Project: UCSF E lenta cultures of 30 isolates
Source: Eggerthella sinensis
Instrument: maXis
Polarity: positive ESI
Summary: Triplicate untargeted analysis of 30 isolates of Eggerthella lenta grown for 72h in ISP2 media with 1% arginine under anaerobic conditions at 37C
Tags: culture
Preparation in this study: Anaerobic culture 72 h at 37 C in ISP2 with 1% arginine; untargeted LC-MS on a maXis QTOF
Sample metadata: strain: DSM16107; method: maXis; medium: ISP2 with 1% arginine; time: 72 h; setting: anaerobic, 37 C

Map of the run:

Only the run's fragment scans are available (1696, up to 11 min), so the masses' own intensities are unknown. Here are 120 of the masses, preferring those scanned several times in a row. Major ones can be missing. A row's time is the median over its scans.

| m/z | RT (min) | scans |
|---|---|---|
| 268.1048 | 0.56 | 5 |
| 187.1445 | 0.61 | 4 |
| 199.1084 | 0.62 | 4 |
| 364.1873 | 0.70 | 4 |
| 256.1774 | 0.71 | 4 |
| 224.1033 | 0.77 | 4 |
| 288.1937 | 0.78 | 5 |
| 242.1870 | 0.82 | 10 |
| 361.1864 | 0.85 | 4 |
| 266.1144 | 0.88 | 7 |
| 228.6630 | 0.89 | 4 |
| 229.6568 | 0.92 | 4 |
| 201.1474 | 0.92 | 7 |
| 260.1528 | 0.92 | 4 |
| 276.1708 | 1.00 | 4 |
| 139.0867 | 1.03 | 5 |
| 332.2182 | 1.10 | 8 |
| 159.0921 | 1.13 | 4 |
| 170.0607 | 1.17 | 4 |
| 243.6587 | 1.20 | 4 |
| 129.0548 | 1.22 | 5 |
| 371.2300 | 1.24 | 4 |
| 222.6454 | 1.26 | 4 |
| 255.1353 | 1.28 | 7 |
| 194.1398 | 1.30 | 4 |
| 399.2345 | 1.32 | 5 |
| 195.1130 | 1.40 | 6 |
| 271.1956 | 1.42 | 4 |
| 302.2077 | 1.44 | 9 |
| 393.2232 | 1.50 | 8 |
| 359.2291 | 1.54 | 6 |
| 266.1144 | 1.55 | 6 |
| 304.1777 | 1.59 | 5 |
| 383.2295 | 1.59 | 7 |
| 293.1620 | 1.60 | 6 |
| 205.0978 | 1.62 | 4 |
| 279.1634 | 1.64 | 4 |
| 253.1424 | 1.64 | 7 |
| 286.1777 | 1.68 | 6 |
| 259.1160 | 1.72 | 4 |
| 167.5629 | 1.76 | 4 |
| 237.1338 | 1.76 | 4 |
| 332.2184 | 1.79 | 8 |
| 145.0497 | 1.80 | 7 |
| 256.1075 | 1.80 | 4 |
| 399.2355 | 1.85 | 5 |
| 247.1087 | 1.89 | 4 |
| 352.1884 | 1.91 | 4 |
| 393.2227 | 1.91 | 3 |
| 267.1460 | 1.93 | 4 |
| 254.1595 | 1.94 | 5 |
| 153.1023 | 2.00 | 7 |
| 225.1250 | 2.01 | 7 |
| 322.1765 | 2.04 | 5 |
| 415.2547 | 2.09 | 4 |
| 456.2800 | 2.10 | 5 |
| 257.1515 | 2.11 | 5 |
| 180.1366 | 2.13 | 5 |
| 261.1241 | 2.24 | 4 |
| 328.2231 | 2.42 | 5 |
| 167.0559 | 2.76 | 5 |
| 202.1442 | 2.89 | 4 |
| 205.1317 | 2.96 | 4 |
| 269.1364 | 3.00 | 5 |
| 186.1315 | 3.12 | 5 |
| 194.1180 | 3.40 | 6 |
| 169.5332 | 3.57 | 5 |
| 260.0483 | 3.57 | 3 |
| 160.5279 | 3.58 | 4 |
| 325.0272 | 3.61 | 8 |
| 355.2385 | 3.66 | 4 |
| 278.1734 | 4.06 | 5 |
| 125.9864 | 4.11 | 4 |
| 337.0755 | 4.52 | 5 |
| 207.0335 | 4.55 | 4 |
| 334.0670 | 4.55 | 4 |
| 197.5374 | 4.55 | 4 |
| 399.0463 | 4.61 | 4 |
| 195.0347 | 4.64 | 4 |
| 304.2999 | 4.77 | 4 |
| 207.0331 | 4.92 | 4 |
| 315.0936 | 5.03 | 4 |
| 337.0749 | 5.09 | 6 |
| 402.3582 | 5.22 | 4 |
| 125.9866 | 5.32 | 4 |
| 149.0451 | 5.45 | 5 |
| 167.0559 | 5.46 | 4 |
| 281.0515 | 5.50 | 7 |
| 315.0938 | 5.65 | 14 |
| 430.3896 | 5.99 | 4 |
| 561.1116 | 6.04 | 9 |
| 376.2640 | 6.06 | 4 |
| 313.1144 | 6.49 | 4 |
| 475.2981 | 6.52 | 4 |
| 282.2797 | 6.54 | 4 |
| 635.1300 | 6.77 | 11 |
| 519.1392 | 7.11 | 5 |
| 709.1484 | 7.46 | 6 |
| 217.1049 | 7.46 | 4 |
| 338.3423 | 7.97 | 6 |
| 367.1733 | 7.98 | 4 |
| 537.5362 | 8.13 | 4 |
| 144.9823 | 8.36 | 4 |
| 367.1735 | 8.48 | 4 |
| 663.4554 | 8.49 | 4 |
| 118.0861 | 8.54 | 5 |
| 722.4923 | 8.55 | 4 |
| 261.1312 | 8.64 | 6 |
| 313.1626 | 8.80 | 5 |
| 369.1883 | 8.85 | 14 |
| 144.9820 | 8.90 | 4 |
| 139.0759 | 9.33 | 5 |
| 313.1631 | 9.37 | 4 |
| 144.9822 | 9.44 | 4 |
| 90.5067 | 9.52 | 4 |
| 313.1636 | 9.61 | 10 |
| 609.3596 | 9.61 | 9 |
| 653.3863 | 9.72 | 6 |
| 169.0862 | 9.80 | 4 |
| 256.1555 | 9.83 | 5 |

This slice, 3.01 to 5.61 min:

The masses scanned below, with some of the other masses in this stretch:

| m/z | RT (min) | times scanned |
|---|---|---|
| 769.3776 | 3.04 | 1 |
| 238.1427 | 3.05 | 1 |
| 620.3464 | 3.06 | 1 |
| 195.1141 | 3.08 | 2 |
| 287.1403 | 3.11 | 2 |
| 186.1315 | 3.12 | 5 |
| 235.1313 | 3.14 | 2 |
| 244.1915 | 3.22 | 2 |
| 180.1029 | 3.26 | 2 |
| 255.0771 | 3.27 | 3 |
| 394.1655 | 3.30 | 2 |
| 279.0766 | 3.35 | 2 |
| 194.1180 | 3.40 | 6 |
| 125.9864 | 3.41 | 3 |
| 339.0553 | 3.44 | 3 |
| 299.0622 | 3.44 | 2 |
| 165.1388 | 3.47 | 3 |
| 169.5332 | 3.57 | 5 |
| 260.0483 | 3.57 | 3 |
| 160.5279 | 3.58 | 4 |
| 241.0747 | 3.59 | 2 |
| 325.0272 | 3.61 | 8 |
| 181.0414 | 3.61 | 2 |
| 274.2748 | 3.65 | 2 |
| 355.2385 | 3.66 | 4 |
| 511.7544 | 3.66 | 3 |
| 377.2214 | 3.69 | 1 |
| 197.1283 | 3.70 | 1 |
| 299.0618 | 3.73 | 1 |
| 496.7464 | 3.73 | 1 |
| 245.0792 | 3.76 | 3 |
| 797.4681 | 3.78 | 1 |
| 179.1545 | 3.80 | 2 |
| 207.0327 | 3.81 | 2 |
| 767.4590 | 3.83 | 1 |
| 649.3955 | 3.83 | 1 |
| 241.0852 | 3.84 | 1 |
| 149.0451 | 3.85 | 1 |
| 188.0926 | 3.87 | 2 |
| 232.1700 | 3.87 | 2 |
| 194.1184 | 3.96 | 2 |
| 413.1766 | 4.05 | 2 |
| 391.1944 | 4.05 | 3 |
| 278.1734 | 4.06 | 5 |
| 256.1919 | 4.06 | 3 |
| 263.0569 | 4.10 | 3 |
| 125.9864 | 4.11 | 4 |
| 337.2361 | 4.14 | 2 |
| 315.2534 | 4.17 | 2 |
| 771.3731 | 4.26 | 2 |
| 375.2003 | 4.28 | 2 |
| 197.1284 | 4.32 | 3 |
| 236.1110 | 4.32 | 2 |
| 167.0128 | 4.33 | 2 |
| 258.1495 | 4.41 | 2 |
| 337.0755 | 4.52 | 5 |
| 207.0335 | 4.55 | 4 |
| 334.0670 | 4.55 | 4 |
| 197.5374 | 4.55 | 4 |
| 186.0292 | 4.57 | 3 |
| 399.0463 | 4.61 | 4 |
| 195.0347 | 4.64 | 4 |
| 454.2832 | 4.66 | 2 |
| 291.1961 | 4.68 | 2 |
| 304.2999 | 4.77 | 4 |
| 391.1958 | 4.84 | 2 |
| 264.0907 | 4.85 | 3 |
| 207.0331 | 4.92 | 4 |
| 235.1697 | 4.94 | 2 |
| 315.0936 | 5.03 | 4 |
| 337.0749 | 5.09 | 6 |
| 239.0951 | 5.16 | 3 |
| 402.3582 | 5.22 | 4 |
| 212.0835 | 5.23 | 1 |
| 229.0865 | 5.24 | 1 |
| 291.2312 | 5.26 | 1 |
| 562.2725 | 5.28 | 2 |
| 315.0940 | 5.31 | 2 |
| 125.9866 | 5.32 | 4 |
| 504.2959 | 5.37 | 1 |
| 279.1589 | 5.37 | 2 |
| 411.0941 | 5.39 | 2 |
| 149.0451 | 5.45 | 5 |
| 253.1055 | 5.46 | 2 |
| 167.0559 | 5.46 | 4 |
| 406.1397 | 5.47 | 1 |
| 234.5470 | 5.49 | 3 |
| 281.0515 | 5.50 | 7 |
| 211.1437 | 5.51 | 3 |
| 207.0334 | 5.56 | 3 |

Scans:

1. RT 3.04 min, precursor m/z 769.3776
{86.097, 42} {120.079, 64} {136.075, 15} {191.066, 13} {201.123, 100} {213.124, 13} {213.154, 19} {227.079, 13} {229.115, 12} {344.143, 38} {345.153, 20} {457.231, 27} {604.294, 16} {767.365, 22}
Low-mass fragments fit 86.097 C5H12N+. Commonly read as 86.097 (leucine or isoleucine immonium), though other structures fit.

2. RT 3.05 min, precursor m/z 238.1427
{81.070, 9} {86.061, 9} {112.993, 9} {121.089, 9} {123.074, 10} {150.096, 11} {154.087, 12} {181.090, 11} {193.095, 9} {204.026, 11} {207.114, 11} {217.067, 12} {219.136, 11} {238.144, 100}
Ion formula C11H21NNaO3+; adduct and structure open. This ion alone may not settle the call.

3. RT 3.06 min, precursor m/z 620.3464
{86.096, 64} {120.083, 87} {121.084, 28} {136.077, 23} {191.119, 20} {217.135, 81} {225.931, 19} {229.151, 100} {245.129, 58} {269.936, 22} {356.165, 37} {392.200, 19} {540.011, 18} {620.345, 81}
Low-mass fragments fit 86.096 C5H12N+. Commonly read as 86.096 (leucine or isoleucine immonium), though other structures fit.

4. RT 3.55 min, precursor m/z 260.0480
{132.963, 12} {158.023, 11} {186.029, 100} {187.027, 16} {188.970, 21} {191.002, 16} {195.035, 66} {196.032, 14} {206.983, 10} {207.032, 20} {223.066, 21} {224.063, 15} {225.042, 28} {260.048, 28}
Reads as metal adduct ion. Estimated probability 0.54.

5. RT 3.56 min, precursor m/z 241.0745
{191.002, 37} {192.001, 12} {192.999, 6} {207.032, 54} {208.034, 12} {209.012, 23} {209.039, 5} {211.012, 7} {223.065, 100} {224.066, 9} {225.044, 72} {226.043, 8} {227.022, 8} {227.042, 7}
Reads as siloxane background ion. Estimated probability 0.95.

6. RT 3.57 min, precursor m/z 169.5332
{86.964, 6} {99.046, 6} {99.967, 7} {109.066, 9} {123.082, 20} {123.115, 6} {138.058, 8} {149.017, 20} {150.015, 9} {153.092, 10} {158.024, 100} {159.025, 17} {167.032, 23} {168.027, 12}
No confident match or formula.

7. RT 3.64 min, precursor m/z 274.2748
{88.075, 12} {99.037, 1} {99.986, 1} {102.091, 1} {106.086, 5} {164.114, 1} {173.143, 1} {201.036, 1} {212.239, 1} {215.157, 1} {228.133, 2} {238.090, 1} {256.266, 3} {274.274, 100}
Ion formula C16H36NO2+; adduct and structure open.

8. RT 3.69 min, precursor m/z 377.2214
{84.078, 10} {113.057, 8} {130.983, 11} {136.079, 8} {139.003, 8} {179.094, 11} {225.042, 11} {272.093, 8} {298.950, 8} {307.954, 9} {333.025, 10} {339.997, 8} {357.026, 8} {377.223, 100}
Best ion formula, uncertain: C22H30N2NaO2+. This ion alone may not settle the call.

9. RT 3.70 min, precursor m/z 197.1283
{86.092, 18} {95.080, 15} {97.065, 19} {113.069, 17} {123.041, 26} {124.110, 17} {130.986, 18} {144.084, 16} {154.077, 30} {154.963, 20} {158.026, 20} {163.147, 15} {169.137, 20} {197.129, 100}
Best ion formula, uncertain: C10H17N2O2+. This scan alone may not settle the call. Much of the strong signal is not assigned to this ion.

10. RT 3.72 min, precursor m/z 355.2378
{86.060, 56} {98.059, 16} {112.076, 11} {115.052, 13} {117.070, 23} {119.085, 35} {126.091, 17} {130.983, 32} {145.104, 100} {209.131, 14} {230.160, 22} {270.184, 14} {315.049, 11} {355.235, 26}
Best ion formula, uncertain: C22H31N2O2+. This scan alone may not settle the call.

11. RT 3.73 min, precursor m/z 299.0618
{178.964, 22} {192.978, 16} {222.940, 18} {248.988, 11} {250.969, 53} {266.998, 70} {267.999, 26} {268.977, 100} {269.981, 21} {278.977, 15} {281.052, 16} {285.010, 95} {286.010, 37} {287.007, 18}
Precursor loses H2O to 281.052.

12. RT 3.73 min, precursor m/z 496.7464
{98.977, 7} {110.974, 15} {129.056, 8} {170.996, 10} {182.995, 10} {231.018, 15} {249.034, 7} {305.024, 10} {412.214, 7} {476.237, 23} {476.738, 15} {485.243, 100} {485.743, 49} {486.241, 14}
Precursor loses HF to 476.738. Low-mass fragments fit 129.056 C6H9O3+.

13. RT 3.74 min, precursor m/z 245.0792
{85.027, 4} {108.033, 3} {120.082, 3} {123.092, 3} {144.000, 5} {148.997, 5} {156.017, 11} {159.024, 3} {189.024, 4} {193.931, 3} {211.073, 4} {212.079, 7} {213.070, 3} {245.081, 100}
Low-mass fragments fit 123.092 C7H11N2+.

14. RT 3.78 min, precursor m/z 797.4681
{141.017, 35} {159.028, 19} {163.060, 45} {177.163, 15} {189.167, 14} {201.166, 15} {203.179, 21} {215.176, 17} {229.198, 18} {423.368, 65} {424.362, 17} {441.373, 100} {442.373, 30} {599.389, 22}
Best ion formula, uncertain: C42H69O14+. This scan alone may not settle the call. Estimated probability 0.88.
Annotated peaks:
  441.373 C30H49O2+
  203.179 C15H23+
  177.163 C13H21+
  163.060 C6H11O5+
  141.017 C6H5O4+
Possible structures for C42H68O14 [M+H]+ (probability):
  Soyasaponin III, CC1(C)CC(O)C2(C)CCC3(C)C(=CCC4C5(C)CCC(OC6OC(C(=O)O)C(O)C(O)C6OC6OC(CO)C(O)C(O)C6O)C(C)(CO)C5CCC43C)C2C1 15%
  not listed 85%

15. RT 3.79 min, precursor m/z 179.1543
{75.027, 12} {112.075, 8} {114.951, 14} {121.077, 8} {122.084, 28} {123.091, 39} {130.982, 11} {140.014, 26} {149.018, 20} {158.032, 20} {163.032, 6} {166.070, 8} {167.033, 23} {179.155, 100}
Ion C11H19N2+, likely [M+H]+ of C11H18N2; structure open.

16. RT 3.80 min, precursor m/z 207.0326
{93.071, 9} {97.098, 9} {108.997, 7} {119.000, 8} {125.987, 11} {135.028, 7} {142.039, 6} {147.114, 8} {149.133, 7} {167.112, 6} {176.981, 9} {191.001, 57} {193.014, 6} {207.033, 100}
Unassigned.

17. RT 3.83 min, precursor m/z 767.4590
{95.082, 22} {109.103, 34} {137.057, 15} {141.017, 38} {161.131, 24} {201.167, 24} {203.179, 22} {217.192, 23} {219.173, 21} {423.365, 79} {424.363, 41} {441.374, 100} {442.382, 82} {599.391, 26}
Ion formula C41H67O13+; adduct and structure open. This scan alone may not settle the call.

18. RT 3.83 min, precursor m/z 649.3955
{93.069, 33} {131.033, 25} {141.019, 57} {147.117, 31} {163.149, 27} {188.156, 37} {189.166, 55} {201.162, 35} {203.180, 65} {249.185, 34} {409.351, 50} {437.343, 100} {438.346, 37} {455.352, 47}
Ion C36H57O10+, likely [M+H]+ of C36H56O10; structure open. Estimated probability 0.75.
Annotated peaks:
  455.352 C30H47O3+
  437.343 C30H45O2+
  249.185 C16H25O2+
  203.180 C15H23+
  188.156 C14H20+•
  163.149 C12H19+
  147.117 C11H15+
  141.019 C6H5O4+

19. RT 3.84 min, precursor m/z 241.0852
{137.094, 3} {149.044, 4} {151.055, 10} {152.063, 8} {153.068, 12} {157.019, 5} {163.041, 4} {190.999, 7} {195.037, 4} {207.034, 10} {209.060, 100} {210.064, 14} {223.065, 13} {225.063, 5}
Ion C15H13O3+, likely [M+H]+ of C15H12O3; structure open. This scan alone may not settle the call. Estimated probability 0.83.
Annotated peaks:
  209.060 C14H9O2+ loss of CH4O
  151.055 C12H7+ loss of C3H6O3
Possible structures for C15H12O3 [M+H]+ (probability):
  Methyl 2-benzoylbenzoate, COC(=O)c1ccccc1C(=O)c1ccccc1 28%
  methyl 2-(4-formylphenyl)benzoate, COC(=O)c1ccccc1-c1ccc(C=O)cc1 3%
  not listed 69%

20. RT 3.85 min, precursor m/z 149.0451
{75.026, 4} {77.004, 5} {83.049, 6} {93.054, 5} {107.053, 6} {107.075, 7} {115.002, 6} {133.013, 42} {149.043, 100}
Best ion formula, uncertain: C5H9O5+. Estimated probability 0.51.
Annotated peaks:
  149.043 C5H9O5+ (precursor)
  133.013 C4H5O5+ loss of CH4
  115.002 C4H3O4+
  93.054 C3H9O3+ loss of C2O2

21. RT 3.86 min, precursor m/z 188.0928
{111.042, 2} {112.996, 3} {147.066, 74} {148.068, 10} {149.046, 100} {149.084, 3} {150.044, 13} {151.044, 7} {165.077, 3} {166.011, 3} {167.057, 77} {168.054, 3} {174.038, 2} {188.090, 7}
Reads as siloxane background ion. Estimated probability 0.95.

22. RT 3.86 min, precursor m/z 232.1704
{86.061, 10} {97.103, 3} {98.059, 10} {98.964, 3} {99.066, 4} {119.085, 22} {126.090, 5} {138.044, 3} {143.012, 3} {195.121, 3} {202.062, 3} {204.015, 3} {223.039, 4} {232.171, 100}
Ion formula C15H22NO+; adduct and structure open.

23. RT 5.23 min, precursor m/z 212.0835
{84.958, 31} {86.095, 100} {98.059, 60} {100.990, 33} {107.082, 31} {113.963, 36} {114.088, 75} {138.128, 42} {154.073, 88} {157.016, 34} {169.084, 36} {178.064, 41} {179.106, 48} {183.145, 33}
Not annotated.

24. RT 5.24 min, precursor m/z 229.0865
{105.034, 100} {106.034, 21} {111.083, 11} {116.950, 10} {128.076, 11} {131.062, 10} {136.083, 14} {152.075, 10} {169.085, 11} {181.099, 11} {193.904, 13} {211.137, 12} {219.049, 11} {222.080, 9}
Best ion formula, uncertain: C14H13O3+. Much of the strong signal is not assigned to this ion.

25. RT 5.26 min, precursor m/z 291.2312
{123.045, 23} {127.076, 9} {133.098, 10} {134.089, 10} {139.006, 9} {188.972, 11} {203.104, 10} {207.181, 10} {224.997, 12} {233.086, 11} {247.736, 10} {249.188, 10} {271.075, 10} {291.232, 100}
Low-mass fragments fit 123.045 C7H7O2+.

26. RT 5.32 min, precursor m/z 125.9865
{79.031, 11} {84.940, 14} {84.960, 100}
Reads as inorganic or metal-containing ion. This scan alone may not settle the call. Estimated probability 0.72.

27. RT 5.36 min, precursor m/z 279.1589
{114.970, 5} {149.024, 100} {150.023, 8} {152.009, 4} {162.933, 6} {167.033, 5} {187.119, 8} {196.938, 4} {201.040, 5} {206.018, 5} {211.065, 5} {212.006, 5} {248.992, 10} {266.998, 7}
Ion C16H23O4+, likely [M+H]+ of C16H22O4; structure open. Estimated probability 0.90. Likely class: Benzene and substituted derivatives.
Annotated peaks:
  149.024 C8H5O3+
Possible structures for C16H22O4 [M+H]+ (probability):
  Diisobutyl phthalate, CC(C)COC(=O)c1ccccc1C(=O)OCC(C)C 7%
  Dibutyl phthalate, CCCCOC(=O)c1ccccc1C(=O)OCCCC 7%
  MEHP, CCCCC(CC)COC(=O)c1ccccc1C(=O)O 3%
  not listed 83%

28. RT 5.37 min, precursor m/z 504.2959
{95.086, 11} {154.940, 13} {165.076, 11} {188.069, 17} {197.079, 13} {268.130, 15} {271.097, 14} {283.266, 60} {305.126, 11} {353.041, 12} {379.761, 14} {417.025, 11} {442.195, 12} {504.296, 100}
Low-mass fragments fit 95.086 C7H11+.

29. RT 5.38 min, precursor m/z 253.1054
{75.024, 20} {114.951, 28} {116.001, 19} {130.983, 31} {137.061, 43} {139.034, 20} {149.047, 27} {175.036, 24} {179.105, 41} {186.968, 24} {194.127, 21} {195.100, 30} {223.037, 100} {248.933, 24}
Precursor loses C2H2O3 to 179.105.

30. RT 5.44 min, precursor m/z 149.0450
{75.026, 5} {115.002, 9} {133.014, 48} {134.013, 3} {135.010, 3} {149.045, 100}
Best ion formula, uncertain: C5H9O5+. This scan alone may not settle the call. Estimated probability 0.85.
Annotated peaks:
  149.045 C5H9O5+ (precursor)
  133.014 C4H5O5+ loss of CH4
  115.002 C4H3O4+

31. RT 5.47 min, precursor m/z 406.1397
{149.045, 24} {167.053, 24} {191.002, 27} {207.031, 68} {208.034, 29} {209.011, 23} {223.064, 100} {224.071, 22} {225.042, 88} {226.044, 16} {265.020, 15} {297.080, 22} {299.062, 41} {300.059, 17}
Reads as siloxane background ion. Estimated probability 0.95.

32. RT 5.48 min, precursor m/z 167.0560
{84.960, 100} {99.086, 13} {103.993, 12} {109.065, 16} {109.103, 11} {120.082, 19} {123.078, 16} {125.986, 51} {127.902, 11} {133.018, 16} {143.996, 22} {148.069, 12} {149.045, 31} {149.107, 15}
Reads as siloxane background ion. This scan alone may not settle the call. Estimated probability 0.93.

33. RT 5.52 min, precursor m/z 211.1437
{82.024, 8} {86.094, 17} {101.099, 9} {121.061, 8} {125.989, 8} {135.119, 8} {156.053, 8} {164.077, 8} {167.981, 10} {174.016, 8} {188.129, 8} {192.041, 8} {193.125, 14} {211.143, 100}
Ion formula C11H19N2O2+; adduct and structure open. This scan alone may not settle the call.

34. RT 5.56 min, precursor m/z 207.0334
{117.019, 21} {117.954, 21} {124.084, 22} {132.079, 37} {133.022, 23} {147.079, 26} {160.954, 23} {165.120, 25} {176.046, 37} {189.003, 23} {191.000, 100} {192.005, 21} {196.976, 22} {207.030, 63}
No confident match or formula.

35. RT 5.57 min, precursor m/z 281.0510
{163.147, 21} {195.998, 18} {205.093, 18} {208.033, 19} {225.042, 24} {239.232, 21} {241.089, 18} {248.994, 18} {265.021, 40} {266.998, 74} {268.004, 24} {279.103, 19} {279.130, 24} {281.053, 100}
Unassigned.

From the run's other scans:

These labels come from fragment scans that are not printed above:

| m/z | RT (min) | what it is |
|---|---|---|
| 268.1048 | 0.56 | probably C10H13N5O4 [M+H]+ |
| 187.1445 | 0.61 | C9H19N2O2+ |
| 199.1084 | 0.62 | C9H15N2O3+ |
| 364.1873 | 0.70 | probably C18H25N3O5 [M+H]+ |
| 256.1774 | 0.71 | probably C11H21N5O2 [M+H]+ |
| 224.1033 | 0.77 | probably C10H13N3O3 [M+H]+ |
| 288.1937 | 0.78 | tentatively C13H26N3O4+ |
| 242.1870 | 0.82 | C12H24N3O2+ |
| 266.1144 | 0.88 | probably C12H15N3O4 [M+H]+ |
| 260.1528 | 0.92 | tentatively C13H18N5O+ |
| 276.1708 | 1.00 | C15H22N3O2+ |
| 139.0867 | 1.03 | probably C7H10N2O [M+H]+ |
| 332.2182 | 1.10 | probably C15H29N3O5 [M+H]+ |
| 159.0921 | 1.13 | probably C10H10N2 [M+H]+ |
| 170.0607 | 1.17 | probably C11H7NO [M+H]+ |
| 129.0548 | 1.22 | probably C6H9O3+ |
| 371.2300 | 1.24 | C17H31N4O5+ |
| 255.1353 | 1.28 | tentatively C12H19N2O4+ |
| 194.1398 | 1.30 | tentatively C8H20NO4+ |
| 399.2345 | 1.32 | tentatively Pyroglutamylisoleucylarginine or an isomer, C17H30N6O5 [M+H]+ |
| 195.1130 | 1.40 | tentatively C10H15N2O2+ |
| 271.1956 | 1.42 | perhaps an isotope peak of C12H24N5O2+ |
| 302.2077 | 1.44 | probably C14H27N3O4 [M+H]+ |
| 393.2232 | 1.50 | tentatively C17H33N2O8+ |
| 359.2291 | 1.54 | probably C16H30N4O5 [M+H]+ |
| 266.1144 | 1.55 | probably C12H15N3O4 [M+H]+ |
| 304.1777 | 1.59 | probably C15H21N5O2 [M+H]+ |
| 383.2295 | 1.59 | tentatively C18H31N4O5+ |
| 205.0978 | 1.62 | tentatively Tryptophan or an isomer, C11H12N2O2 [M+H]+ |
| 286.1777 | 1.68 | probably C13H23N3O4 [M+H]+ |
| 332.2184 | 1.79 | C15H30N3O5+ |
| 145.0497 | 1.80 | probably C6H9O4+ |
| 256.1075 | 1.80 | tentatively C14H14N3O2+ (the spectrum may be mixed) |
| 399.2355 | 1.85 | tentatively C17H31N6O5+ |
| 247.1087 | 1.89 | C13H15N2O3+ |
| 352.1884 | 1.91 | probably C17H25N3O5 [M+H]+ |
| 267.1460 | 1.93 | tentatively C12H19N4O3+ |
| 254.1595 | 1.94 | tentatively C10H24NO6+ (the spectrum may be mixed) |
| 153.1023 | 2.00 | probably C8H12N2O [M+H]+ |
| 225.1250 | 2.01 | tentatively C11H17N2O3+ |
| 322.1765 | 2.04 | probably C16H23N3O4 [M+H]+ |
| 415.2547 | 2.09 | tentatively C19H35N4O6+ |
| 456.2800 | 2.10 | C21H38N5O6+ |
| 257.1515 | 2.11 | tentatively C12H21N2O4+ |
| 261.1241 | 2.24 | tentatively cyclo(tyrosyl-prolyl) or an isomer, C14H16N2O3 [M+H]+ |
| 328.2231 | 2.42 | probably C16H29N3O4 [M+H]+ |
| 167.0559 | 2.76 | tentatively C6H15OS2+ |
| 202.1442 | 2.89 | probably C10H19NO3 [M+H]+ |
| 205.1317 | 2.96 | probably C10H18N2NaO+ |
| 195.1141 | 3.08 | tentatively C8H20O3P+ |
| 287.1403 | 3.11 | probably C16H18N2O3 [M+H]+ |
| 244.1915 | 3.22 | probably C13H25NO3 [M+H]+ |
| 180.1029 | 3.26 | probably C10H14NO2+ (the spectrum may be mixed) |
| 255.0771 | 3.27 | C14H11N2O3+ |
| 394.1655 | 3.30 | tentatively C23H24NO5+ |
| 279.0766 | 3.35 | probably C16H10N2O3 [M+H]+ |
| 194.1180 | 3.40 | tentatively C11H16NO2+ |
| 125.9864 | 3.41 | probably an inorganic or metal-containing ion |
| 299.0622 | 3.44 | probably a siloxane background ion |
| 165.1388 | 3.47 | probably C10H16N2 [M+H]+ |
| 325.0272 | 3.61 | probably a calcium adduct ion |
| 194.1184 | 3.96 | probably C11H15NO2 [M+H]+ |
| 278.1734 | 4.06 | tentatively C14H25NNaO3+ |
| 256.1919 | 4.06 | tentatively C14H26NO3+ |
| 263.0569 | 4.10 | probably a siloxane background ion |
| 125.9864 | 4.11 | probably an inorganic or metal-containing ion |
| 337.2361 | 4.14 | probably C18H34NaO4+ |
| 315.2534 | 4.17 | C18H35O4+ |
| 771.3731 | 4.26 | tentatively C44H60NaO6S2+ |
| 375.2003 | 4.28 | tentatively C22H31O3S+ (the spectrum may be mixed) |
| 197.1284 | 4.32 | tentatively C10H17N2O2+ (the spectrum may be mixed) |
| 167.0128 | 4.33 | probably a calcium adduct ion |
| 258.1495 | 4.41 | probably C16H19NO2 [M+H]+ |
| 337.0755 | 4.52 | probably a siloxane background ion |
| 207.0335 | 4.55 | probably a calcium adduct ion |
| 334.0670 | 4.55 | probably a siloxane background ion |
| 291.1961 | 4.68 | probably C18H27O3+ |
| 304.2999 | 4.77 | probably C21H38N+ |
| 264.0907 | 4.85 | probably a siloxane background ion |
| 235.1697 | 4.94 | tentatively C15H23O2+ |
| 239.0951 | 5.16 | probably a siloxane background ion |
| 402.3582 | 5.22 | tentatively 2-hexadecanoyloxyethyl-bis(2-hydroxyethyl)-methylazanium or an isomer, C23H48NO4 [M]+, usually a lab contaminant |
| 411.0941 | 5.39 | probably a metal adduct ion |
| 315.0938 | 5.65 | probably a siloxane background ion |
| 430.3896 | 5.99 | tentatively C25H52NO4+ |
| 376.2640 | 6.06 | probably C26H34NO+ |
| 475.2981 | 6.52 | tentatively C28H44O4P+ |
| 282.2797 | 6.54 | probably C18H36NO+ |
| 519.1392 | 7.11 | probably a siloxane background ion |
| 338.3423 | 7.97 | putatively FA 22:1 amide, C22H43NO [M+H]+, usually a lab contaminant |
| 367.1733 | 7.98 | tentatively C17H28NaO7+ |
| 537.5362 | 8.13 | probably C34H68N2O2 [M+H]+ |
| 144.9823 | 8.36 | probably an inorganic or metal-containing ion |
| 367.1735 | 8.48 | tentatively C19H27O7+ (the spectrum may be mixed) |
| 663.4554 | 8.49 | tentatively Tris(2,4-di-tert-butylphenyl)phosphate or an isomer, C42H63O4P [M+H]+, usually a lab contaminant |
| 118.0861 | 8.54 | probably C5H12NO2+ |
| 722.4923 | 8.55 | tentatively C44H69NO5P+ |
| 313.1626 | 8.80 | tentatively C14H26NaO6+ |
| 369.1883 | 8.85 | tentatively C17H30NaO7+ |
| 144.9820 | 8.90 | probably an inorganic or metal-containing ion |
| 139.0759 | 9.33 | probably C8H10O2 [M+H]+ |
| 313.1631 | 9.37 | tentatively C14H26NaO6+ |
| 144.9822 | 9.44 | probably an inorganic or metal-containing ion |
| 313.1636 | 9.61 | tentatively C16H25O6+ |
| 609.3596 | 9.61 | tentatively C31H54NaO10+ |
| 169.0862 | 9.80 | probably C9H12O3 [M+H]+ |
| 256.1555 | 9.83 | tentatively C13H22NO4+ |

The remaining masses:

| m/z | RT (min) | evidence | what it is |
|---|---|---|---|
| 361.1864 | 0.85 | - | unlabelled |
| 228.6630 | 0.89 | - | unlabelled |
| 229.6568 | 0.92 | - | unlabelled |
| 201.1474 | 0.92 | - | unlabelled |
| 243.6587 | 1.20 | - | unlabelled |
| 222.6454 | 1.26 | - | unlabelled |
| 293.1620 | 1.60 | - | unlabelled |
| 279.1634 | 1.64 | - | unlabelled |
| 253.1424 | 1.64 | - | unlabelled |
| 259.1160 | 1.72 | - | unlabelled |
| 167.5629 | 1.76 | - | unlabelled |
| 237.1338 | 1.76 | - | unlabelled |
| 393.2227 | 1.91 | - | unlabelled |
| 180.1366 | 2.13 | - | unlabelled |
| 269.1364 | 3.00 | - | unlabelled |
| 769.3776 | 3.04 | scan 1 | unlabelled |
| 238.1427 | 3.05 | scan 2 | probably C11H21NNaO3+ |
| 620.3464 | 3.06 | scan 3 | unlabelled |
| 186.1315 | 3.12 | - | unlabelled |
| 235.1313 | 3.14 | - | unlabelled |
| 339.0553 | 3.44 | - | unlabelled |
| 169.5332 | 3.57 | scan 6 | unlabelled |
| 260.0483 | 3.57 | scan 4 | probably a metal adduct ion |
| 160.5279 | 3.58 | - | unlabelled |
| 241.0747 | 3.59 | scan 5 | probably a siloxane background ion |
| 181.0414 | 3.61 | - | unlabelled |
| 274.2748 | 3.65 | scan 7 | probably C16H36NO2+ |
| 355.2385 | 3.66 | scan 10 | tentatively C22H31N2O2+ |
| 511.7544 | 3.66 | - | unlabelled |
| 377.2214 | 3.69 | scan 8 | tentatively C22H30N2NaO2+ |
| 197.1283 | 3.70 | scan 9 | tentatively C10H17N2O2+ (the spectrum may be mixed) |
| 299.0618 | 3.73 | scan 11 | unlabelled |
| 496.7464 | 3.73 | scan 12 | unlabelled |
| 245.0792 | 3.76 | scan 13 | unlabelled |
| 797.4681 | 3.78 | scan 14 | tentatively C42H69O14+ |
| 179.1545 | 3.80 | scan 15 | probably C11H18N2 [M+H]+ |
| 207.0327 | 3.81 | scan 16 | unlabelled |
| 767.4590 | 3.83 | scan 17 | probably C41H67O13+ |
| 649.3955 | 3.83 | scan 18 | probably C36H56O10 [M+H]+ |
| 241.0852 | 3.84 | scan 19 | probably C15H12O3 [M+H]+ |
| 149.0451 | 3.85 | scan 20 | tentatively C5H9O5+ |
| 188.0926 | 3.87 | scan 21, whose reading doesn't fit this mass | unlabelled |
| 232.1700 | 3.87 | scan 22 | probably C15H22NO+ |
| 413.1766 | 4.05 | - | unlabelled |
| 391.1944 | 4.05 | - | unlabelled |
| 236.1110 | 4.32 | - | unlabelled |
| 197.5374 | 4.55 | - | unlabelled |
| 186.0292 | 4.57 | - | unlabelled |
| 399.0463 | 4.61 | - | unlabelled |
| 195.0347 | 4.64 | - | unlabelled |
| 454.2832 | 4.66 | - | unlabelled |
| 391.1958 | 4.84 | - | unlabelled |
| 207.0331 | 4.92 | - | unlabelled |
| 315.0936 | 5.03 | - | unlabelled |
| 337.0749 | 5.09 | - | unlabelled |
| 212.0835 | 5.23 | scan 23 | unlabelled |
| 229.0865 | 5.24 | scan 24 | tentatively C14H13O3+ (the spectrum may be mixed) |
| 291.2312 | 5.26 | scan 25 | unlabelled |
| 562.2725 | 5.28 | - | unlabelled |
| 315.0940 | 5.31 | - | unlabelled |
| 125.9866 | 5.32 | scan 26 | probably an inorganic or metal-containing ion |
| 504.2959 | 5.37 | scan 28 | unlabelled |
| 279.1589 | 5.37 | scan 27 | probably C16H22O4 [M+H]+ |
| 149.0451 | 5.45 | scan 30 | tentatively C5H9O5+ |
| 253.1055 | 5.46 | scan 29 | unlabelled |
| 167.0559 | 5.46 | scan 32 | probably a siloxane background ion |
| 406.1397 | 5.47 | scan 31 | probably a siloxane background ion |
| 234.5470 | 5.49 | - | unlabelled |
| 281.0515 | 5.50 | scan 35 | unlabelled |
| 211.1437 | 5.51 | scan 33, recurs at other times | probably C11H19N2O2+ (perhaps background, or a peak's tail) |
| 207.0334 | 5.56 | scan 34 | unlabelled |
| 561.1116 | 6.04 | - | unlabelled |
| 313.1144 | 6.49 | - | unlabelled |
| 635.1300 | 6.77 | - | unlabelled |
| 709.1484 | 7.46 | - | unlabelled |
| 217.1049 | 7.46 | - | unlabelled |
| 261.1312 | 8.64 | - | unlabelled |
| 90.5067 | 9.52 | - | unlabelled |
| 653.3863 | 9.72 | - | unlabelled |